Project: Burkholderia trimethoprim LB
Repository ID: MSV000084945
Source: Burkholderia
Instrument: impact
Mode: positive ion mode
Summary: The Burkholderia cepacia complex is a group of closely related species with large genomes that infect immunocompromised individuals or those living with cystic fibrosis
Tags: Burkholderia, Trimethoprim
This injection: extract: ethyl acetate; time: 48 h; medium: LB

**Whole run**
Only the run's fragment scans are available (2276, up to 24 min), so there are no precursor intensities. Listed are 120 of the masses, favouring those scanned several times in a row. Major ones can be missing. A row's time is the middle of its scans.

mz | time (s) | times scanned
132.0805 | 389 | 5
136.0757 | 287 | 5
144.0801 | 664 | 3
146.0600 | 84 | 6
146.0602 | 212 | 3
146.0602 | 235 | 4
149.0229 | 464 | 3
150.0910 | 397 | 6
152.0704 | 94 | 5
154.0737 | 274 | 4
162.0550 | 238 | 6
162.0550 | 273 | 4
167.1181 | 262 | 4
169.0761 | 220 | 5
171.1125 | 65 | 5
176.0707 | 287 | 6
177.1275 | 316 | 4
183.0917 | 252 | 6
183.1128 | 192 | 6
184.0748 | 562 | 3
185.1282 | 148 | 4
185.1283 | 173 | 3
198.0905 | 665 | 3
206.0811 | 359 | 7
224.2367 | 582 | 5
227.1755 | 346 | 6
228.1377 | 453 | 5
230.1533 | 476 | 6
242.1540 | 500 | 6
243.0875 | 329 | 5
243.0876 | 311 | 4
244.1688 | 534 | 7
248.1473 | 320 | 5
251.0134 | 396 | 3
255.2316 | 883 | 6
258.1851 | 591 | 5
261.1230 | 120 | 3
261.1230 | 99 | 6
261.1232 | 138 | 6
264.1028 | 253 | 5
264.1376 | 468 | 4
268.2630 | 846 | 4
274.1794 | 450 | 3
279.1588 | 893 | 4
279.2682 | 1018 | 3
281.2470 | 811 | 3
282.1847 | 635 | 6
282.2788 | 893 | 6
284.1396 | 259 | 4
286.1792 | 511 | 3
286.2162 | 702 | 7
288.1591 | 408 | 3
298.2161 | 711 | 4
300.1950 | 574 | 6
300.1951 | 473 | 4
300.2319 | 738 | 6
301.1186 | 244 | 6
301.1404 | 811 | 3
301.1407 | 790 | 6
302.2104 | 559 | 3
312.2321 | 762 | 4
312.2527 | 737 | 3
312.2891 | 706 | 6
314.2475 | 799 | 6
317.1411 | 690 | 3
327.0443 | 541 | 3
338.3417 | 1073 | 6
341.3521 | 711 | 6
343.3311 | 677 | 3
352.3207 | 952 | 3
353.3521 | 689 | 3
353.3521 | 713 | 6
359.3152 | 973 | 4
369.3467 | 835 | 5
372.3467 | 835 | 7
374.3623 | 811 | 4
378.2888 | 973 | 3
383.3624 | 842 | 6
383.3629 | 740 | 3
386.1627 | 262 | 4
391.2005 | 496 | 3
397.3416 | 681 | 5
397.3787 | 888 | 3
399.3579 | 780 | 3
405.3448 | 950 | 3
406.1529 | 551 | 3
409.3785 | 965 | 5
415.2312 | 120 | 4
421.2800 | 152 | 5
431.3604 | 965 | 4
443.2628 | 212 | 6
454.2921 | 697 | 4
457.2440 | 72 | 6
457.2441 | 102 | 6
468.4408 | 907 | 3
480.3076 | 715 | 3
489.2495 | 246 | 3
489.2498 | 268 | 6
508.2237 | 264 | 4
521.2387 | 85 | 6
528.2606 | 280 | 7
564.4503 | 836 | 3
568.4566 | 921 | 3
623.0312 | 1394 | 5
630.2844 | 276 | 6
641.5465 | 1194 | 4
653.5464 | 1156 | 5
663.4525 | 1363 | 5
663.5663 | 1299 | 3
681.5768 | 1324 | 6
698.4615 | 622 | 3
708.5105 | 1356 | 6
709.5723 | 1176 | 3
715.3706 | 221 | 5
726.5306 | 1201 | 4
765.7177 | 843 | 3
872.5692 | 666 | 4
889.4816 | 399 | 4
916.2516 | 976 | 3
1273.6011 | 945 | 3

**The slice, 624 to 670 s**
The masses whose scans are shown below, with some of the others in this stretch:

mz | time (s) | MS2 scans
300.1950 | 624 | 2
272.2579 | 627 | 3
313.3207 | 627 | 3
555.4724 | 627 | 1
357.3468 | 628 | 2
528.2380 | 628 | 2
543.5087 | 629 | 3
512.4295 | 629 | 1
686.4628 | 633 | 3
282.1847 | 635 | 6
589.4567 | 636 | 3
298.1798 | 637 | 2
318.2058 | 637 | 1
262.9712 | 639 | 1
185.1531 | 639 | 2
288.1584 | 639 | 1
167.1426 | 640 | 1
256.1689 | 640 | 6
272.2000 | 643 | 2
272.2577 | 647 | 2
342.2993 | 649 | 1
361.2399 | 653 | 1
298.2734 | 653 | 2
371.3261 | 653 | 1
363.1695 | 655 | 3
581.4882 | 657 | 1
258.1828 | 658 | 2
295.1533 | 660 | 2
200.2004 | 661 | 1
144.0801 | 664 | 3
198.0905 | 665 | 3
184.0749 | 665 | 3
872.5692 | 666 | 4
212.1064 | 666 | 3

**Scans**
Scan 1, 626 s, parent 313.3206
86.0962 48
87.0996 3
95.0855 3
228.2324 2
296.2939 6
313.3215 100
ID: C19H40N2O, [M+H]+, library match (level 2). SMILES C(CCCCCCC)CCCCCC(=O)NCCCCCN Chain isomers are possible.
Fragment ions:
- 86.0962 C5H12N+
- 95.0855 C7H11+
- 228.2324 C14H30NO+ (C5H11N lost)
- 296.2939 C19H38NO+ (NH3 lost)
- 313.3215 precursor

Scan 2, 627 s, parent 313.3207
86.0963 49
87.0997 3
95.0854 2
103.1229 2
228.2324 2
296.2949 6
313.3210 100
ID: [M+H]+ of C19H40N2O; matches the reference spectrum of CCCCCCCCCCCCCC(=O)NCCCCCN. Chain isomers are possible.
Fragment ions:
- 86.0963 C5H12N+
- 95.0854 C7H11+
- 103.1229 C5H15N2+
- 228.2324 C14H30NO+ (C5H11N lost)
- 296.2949 C19H38NO+ (NH3 lost)
- 313.3210 precursor

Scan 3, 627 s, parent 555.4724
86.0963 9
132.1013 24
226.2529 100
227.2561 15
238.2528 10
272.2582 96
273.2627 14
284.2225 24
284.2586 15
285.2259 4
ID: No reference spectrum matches. Candidate ion formulas, none certain: C32H63N2O5+ 0.84. If C32H63N2O5+: peaks explained: 284.2586 C17H34NO2+, 284.2225 C16H30NO3+, 272.2582 C16H34NO2+, 238.2528 C16H32N+, 226.2529 C15H32N+, 132.1013 C6H14NO2+, 86.0963 C5H12N+.

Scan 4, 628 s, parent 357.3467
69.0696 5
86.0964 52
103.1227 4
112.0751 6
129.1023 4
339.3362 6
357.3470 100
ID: C21H45N2O2+; most likely C21H44N2O2 as [M+H]+. No structure assigned. Likely class: Fatty Acyls.
Chance of each structure for C21H44N2O2 [M+H]+:
- 22% CCCCCCCCCCCCCC(O)CC(=O)NCCCCCN (in silico)
- 78% none of these
Fragment ions:
- 69.0696 C5H9+
- 86.0964 C5H12N+
- 103.1227 C5H15N2+
- 112.0751 C6H10NO+
- 129.1023 C6H13N2O+
- 339.3362 C21H43N2O+ (H2O lost)
- 357.3470 precursor

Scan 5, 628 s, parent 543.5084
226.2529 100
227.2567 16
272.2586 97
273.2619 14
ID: The ion is C32H67N2O4+.
Fragment ions:
- 226.2529 C15H32N+
- 272.2586 C16H34NO2+

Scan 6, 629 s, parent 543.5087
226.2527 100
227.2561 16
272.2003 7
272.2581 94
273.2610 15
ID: The ion is C32H67N2O4+.
Fragment ions:
- 226.2527 C15H32N+
- 272.2581 C16H34NO2+

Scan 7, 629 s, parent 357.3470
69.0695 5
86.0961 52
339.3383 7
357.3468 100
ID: The ion is C21H45N2O2+.
Chance of each structure for C21H44N2O2 [M+H]+:
- 12% CCCCCCCCCCCCCC(O)CC(=O)NCCCCCN (in silico)
- 8% CCCCCCCCCCCCCCC(O)C(=O)NCCCCCN (in silico)
- 80% none of these
Fragment ions:
- 69.0695 C5H9+
- 86.0961 C5H12N+
- 339.3383 C21H43N2O+ (H2O lost)
- 357.3468 precursor

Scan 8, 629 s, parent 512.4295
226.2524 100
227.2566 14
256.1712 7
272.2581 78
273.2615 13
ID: Ion formula probably C30H58NO5+.
Fragment ions:
- 226.2524 C15H32N+
- 272.2581 C16H34NO2+

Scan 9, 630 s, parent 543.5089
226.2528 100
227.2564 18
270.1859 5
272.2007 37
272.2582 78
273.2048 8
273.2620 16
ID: The ion is C32H67N2O4+.
Fragment ions:
- 226.2528 C15H32N+
- 272.2582 C16H34NO2+

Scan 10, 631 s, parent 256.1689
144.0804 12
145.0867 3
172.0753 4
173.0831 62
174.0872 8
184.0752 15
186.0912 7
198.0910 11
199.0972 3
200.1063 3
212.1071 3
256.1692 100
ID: The ion is C17H22NO+. Likely class: Quinolines and derivatives.
Fragment ions:
- 144.0804 C10H10N+
- 172.0753 C11H10NO+ (C6H12 lost)
- 173.0831 C11H11NO+•
- 184.0752 C12H10NO+ (C5H12 lost)
- 186.0912 C12H12NO+ (C5H10 lost)
- 198.0910 C13H12NO+ (C4H10 lost)
- 200.1063 C13H14NO+ (C4H8 lost)
- 212.1071 C14H14NO+ (C3H8 lost)
- 256.1692 precursor

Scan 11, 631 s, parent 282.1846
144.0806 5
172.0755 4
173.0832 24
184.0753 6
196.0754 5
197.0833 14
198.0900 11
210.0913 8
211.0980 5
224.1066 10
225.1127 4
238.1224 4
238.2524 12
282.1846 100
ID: C19H24NO+; most likely C19H23NO as [M+H]+. No structure assigned. Likely class: Quinolines and derivatives.
Chance of each structure:
- 16% CCCCC=CC=CCc1[nH]c2ccccc2c(=O)c1C as [M+H]+ (in silico)
- 4% 1-hydroxy-3-methyl-2-[(E)-non-2-enyl]quinolin-4-one, CCCCCCC=CCc1c(C)c(=O)c2ccccc2n1O as [M+H-H2O]+
- 80% none of these
Fragment ions:
- 144.0806 C10H10N+
- 172.0755 C11H10NO+
- 173.0832 C11H11NO+•
- 184.0753 C12H10NO+ (C7H14 lost)
- 196.0754 C13H10NO+ (C6H14 lost)
- 197.0833 C13H11NO+•
- 210.0913 C14H12NO+ (C5H12 lost)
- 211.0980 C14H13NO+•
- 224.1066 C15H14NO+ (C4H10 lost)
- 238.1224 C16H16NO+ (C3H8 lost)
- 282.1846 precursor

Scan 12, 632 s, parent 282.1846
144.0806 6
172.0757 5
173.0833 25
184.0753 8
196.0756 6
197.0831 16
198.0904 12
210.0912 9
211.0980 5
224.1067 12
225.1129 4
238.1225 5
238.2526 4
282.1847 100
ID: Formula C19H23NO ([M+H]+), rings plus double bonds: 9. No structure assigned.
Fragment ions:
- 144.0806 C10H10N+
- 172.0757 C11H10NO+
- 173.0833 C11H11NO+•
- 184.0753 C12H10NO+ (C7H14 lost)
- 196.0756 C13H10NO+ (C6H14 lost)
- 197.0831 C13H11NO+•
- 198.0904 C13H12NO+ (C6H12 lost)
- 210.0912 C14H12NO+ (C5H12 lost)
- 211.0980 C14H13NO+•
- 224.1067 C15H14NO+ (C4H10 lost)
- 238.1225 C16H16NO+ (C3H8 lost)
- 282.1847 precursor

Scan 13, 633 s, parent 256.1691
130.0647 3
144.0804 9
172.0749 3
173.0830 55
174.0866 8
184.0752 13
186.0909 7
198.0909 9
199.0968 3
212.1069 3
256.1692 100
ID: The ion is C17H22NO+. Likely class: Quinolines and derivatives.
Fragment ions:
- 130.0647 C9H8N+
- 144.0804 C10H10N+
- 172.0749 C11H10NO+ (C6H12 lost)
- 173.0830 C11H11NO+•
- 184.0752 C12H10NO+ (C5H12 lost)
- 186.0909 C12H12NO+ (C5H10 lost)
- 198.0909 C13H12NO+ (C4H10 lost)
- 212.1069 C14H14NO+ (C3H8 lost)
- 256.1692 precursor

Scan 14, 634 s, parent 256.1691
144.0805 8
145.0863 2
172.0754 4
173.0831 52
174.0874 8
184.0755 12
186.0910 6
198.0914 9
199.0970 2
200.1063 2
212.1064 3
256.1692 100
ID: The ion is C17H22NO+. Likely class: Quinolines and derivatives.
Fragment ions:
- 144.0805 C10H10N+
- 172.0754 C11H10NO+ (C6H12 lost)
- 173.0831 C11H11NO+•
- 184.0755 C12H10NO+ (C5H12 lost)
- 186.0910 C12H12NO+ (C5H10 lost)
- 198.0914 C13H12NO+ (C4H10 lost)
- 200.1063 C13H14NO+ (C4H8 lost)
- 212.1064 C14H14NO+ (C3H8 lost)
- 256.1692 precursor

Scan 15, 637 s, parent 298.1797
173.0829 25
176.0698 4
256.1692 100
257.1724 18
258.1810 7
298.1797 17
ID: C19H24NO2+; most likely C19H23NO2 as [M+H]+. No structure assigned. Likely class: Quinolines and derivatives.
Chance of each structure for C19H23NO2 [M+H]+:
- 13% CCCCCC=Cc1nc2ccccc2c(OC(C)=O)c1C (in silico)
- 87% none of these
Fragment ions:
- 173.0829 C11H11NO+•
- 176.0698 C10H10NO2+
- 256.1692 C17H22NO+ (C2H2O lost)
- 298.1797 precursor

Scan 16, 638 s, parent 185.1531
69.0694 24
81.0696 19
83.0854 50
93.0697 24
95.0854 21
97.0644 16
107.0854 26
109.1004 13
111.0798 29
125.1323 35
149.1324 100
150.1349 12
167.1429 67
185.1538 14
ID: [M+H]+ of C11H20O2; probably delta-Undecalactone, CCCCCCC1CCCC(=O)O1 or a near isomer. Likely class: Lactones.
Chance of each structure:
- 24% delta-Undecalactone, CCCCCCC1CCCC(=O)O1 as [M+H]+
- 5% 3S-hydroxy-undecanoic acid, CCCCCCCCC(O)CC(=O)O as [M+H-H2O]+
- 5% gamma-Undecalactone, CCCCCCCC1CCC(=O)O1 as [M+H]+
- 4% CCCCCCC1(C)CCC(=O)O1 as [M+H]+
- 62% none of these
Fragment ions:
- 69.0694 C5H9+
- 81.0696 C6H9+
- 83.0854 C6H11+
- 93.0697 C7H9+
- 95.0854 C7H11+ (C4H10O2 lost)
- 97.0644 C6H9O+ (C5H12O lost)
- 107.0854 C8H11+
- 109.1004 C8H13+ (C3H8O2 lost)
- 111.0798 C7H11O+ (C4H10O lost)
- 125.1323 C9H17+ (C2H4O2 lost)
- 149.1324 C11H17+ (2 H2O lost)
- 167.1429 C11H19O+ (H2O lost)
- 185.1538 precursor

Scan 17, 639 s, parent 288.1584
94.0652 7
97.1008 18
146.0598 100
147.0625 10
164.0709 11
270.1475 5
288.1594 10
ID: C17H22NO3+; most likely C17H21NO3 as [M+H]+. No structure assigned.
Fragment ions:
- 94.0652 C6H8N+
- 97.1008 C7H13+
- 146.0598 C9H8NO+
- 164.0709 C9H10NO2+
- 270.1475 C17H20NO2+ (H2O lost)
- 288.1594 precursor

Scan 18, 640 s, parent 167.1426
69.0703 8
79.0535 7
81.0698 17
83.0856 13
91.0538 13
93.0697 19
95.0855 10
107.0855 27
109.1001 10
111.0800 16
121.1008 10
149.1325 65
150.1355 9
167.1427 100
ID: Comes out with scan 16, and the two masses fit one molecule, C11H20O2, as [M+H]+ there and [M+H-H2O]+ here. The ion is then C11H19O+.
Fragment ions:
- 69.0703 C5H9+ (C6H10O lost)
- 79.0535 C6H7+ (C5H12O lost)
- 81.0698 C6H9+ (C5H10O lost)
- 83.0856 C6H11+ (C5H8O lost)
- 91.0538 C7H7+
- 93.0697 C7H9+ (C4H10O lost)
- 95.0855 C7H11+ (C4H8O lost)
- 107.0855 C8H11+ (C3H8O lost)
- 111.0800 C7H11O+ (C4H8 lost)
- 121.1008 C9H13+ (C2H6O lost)
- 149.1325 C11H17+ (H2O lost)
- 167.1427 precursor

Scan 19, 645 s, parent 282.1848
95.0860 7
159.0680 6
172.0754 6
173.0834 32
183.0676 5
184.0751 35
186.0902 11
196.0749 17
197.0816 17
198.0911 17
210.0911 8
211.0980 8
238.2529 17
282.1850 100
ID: C19H24NO+ fits the precursor's mass; [M+H]+ of C19H23NO. Structure not assigned.
Fragment ions:
- 95.0860 C7H11+
- 159.0680 C10H9NO+•
- 172.0754 C11H10NO+
- 173.0834 C11H11NO+•
- 183.0676 C12H9NO+•
- 184.0751 C12H10NO+ (C7H14 lost)
- 186.0902 C12H12NO+ (C7H12 lost)
- 196.0749 C13H10NO+ (C6H14 lost)
- 198.0911 C13H12NO+ (C6H12 lost)
- 210.0911 C14H12NO+ (C5H12 lost)
- 211.0980 C14H13NO+•
- 282.1850 precursor

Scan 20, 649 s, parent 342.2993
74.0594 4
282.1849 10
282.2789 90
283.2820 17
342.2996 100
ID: C20H40NO3+; most likely C20H39NO3 as [M+H]+. No structure assigned.
Fragment ions:
- 74.0594 C3H8NO+
- 282.2789 C18H36NO+ (C2H4O2 lost)
- 342.2996 precursor

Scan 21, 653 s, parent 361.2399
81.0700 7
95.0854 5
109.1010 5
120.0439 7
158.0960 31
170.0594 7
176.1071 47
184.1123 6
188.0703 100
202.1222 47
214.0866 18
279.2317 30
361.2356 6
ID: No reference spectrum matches. Formula: undetermined. Fragments with one fitting formula: 158.0960 C11H12N+, 95.0854 C7H11+, 81.0700 C6H9+.

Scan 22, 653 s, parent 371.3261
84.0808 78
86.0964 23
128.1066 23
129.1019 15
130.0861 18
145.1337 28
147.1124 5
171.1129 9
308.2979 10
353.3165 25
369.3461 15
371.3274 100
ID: The ion is C21H43N2O3+.
Fragment ions:
- 84.0808 C5H10N+
- 86.0964 C5H12N+
- 128.1066 C7H14NO+
- 129.1019 C6H13N2O+
- 130.0861 C6H12NO2+
- 145.1337 C7H17N2O+
- 147.1124 C6H15N2O2+
- 171.1129 C8H15N2O2+
- 353.3165 C21H41N2O2+ (H2O lost)
- 371.3274 precursor

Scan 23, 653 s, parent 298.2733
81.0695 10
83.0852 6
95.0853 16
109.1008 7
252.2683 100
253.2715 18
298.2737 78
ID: The ion is C18H36NO2+.
Fragment ions:
- 81.0695 C6H9+
- 83.0852 C6H11+
- 95.0853 C7H11+
- 109.1008 C8H13+
- 252.2683 C17H34N+ (CH2O2 lost)
- 298.2737 precursor

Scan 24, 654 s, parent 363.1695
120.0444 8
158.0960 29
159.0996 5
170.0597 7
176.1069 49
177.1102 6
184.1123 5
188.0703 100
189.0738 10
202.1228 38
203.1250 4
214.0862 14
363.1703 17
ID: C22H23N2O3+; most likely C22H22N2O3 as [M+H]+. No structure assigned.
Fragment ions:
- 120.0444 C7H6NO+
- 158.0960 C11H12N+
- 170.0597 C11H8NO+
- 176.1069 C11H14NO+
- 184.1123 C13H14N+
- 188.0703 C11H10NO2+
- 202.1228 C13H16NO+
- 214.0862 C13H12NO2+
- 363.1703 precursor

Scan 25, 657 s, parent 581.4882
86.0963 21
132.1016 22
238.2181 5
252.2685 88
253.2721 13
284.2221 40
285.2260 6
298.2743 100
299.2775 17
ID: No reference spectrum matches. Candidate ion formulas, none certain: C34H65N2O5+ 0.59. If C34H65N2O5+: peaks explained: 298.2743 C18H36NO2+, 284.2221 C16H30NO3+, 252.2685 C17H34N+, 132.1016 C6H14NO2+, 86.0963 C5H12N+.

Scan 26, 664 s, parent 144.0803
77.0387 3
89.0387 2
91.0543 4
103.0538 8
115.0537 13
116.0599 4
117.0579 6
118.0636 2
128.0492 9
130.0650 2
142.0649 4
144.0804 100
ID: The ion is C10H10N+. Likely class: Indoles and derivatives.
Fragment ions:
- 77.0387 C6H5+ (C4H5N lost)
- 89.0387 C7H5+ (C3H5N lost)
- 91.0543 C7H7+ (C3H3N lost)
- 103.0538 C8H7+ (C2H3N lost)
- 115.0537 C9H7+ (CH3N lost)
- 117.0579 C8H7N+•
- 128.0492 C9H6N+ (CH4 lost)
- 130.0650 C9H8N+ (CH2 lost)
- 144.0804 precursor

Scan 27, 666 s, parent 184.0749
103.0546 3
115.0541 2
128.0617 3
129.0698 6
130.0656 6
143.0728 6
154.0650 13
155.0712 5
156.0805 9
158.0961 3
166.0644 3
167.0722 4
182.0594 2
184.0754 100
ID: The ion is C12H10NO+.
Fragment ions:
- 103.0546 C8H7+ (C4H3NO lost)
- 115.0541 C9H7+ (C3H3NO lost)
- 128.0617 C10H8+•
- 129.0698 C10H9+ (C2HNO lost)
- 130.0656 C9H8N+ (C3H2O lost)
- 143.0728 C10H9N+•
- 154.0650 C11H8N+ (CH2O lost)
- 156.0805 C11H10N+ (CO lost)
- 166.0644 C12H8N+ (H2O lost)
- 167.0722 C12H9N+•
- 184.0754 precursor

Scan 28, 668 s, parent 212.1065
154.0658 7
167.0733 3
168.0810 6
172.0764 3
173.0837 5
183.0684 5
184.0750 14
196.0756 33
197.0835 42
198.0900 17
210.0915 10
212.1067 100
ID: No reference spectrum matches. Formula: undetermined. Losses from the precursor: C2H4 to 184.0750. Fragments with one fitting formula: 154.0658 C11H8N+.

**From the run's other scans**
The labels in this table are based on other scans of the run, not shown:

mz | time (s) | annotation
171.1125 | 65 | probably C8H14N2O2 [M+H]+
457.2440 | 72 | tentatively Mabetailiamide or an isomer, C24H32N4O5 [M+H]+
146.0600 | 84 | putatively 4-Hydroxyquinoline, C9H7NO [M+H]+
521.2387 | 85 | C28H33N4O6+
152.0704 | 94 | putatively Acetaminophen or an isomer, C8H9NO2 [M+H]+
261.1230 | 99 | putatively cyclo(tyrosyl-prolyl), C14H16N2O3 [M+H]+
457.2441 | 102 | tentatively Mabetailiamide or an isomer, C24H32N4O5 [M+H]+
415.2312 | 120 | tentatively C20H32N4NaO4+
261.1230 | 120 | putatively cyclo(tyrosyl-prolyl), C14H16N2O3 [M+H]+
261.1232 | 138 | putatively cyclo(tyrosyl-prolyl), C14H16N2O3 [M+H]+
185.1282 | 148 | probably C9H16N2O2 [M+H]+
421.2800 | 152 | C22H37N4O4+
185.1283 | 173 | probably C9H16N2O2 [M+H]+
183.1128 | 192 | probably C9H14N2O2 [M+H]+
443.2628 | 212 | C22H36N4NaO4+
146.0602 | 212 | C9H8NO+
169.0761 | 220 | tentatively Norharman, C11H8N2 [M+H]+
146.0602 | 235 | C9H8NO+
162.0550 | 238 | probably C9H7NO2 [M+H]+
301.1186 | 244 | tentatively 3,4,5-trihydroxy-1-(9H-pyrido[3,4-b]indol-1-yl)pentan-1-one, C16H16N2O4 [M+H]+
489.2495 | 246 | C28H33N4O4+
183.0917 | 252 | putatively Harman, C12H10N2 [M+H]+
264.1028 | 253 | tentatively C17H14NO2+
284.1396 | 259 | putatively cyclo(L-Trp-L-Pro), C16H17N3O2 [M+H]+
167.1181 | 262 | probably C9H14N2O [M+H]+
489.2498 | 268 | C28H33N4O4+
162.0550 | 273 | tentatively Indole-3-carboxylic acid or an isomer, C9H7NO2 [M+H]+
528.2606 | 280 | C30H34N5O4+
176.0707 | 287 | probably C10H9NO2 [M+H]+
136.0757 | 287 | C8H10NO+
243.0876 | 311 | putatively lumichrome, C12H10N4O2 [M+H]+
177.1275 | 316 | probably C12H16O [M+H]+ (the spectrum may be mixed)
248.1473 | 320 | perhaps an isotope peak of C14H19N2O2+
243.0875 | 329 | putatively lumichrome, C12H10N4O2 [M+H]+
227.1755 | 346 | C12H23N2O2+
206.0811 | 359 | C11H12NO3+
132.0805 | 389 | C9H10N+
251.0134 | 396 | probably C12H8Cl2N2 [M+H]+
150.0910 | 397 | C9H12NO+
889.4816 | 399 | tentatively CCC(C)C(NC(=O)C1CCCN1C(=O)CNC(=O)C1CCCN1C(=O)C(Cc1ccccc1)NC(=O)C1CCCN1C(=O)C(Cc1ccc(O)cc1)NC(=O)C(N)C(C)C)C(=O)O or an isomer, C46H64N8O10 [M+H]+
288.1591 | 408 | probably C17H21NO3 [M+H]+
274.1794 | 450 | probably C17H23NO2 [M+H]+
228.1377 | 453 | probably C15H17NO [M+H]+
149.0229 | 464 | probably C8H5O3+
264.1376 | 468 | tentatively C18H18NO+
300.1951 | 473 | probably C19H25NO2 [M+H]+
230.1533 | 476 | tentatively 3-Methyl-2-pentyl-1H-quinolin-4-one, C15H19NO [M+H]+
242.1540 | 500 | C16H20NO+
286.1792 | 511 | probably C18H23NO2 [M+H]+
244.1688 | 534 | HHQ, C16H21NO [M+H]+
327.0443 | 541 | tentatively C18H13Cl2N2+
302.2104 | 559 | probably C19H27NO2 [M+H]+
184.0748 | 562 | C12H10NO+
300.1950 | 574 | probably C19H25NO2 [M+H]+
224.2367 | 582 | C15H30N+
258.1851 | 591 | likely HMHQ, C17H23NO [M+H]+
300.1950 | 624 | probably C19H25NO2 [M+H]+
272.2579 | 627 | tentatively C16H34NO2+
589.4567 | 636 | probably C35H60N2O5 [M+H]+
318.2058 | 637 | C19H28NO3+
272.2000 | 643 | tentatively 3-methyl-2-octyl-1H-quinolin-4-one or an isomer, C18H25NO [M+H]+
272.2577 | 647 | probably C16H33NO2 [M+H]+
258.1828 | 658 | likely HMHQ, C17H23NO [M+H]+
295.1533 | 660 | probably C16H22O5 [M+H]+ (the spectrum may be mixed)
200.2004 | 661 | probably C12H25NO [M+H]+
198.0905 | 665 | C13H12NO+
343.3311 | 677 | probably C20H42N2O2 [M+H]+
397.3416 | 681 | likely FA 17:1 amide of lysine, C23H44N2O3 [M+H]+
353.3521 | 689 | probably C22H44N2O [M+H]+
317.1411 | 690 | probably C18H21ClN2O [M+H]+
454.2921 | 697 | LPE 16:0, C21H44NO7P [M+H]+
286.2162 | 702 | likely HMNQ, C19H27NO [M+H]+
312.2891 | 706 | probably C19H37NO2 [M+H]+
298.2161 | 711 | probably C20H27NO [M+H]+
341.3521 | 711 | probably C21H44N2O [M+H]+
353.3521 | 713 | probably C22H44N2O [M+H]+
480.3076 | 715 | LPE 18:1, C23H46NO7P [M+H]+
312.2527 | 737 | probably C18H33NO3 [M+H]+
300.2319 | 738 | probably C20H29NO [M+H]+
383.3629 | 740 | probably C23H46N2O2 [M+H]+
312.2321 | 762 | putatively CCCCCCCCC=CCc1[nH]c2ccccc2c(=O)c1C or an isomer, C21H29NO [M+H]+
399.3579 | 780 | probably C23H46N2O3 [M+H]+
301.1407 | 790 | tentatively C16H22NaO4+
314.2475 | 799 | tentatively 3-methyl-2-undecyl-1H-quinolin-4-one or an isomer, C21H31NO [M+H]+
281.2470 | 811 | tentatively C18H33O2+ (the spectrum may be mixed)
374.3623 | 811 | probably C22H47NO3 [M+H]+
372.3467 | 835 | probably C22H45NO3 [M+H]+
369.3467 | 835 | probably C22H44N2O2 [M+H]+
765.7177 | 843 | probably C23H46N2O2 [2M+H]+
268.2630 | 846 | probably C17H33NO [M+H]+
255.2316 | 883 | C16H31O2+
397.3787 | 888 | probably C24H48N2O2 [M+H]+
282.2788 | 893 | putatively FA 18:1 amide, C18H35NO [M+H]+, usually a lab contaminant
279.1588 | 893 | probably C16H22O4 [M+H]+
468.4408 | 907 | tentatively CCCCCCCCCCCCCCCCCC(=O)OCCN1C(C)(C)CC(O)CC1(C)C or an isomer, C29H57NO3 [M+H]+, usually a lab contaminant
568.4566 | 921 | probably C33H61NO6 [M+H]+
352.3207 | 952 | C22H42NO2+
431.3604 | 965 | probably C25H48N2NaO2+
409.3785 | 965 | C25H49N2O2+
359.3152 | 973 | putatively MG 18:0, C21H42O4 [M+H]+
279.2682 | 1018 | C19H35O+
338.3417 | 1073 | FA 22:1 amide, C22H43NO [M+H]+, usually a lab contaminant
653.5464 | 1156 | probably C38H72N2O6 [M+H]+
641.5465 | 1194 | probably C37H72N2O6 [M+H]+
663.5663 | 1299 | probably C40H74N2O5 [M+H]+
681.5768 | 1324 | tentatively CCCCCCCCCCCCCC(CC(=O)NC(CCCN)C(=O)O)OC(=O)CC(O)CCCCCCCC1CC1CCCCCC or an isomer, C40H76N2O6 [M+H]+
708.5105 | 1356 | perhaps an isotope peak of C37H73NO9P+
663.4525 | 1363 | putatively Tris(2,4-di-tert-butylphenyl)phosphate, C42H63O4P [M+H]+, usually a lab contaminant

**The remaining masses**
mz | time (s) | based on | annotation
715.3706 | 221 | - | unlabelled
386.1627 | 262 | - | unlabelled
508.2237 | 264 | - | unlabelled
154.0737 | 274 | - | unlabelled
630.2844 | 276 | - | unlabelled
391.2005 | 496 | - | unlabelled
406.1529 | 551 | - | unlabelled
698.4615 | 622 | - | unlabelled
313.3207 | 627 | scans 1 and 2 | putatively CCCCCCCCCCCCCC(=O)NCCCCCN or an isomer, C19H40N2O [M+H]+
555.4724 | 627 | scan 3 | unlabelled
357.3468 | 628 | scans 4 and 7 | probably C21H44N2O2 [M+H]+
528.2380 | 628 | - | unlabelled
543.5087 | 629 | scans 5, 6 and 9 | C32H67N2O4+
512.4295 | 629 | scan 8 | tentatively C30H58NO5+
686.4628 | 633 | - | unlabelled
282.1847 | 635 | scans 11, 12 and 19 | probably C19H23NO [M+H]+
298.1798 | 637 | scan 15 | probably C19H23NO2 [M+H]+
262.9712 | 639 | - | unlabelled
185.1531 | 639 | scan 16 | likely delta-Undecalactone or an isomer, C11H20O2 [M+H]+
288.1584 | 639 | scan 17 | probably C17H21NO3 [M+H]+
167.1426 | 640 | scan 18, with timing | probably [M+H-H2O]+ of the molecule that gives 185.1531 (likely delta-Undecalactone or an isomer)
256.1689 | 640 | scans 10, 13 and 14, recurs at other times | C17H22NO+ (perhaps background, or a peak's tail)
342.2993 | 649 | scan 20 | probably C20H39NO3 [M+H]+
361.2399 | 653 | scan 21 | unlabelled
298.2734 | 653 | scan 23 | C18H36NO2+
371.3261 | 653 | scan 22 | C21H43N2O3+
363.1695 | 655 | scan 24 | probably C22H22N2O3 [M+H]+
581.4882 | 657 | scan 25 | unlabelled
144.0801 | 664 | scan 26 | C10H10N+
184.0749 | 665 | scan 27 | C12H10NO+
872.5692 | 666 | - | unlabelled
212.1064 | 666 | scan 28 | unlabelled
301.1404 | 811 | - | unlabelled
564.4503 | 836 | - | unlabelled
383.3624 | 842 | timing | probably [M+H]+ of the molecule that gives 765.7177 (C23H46N2O2)
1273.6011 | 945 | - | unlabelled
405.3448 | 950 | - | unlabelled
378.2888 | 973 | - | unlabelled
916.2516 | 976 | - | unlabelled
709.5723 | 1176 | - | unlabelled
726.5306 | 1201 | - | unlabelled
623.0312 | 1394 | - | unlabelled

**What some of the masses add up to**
- At 639 s, 2 masses probably come from one molecule, likely delta-Undecalactone or an isomer (C11H20O2): 185.1531 [M+H]+ and 167.1426 [M+H-H2O]+.
- At 843 s, 2 masses probably come from one molecule, C23H46N2O2: 765.7177 [2M+H]+ and 383.3624 [M+H]+.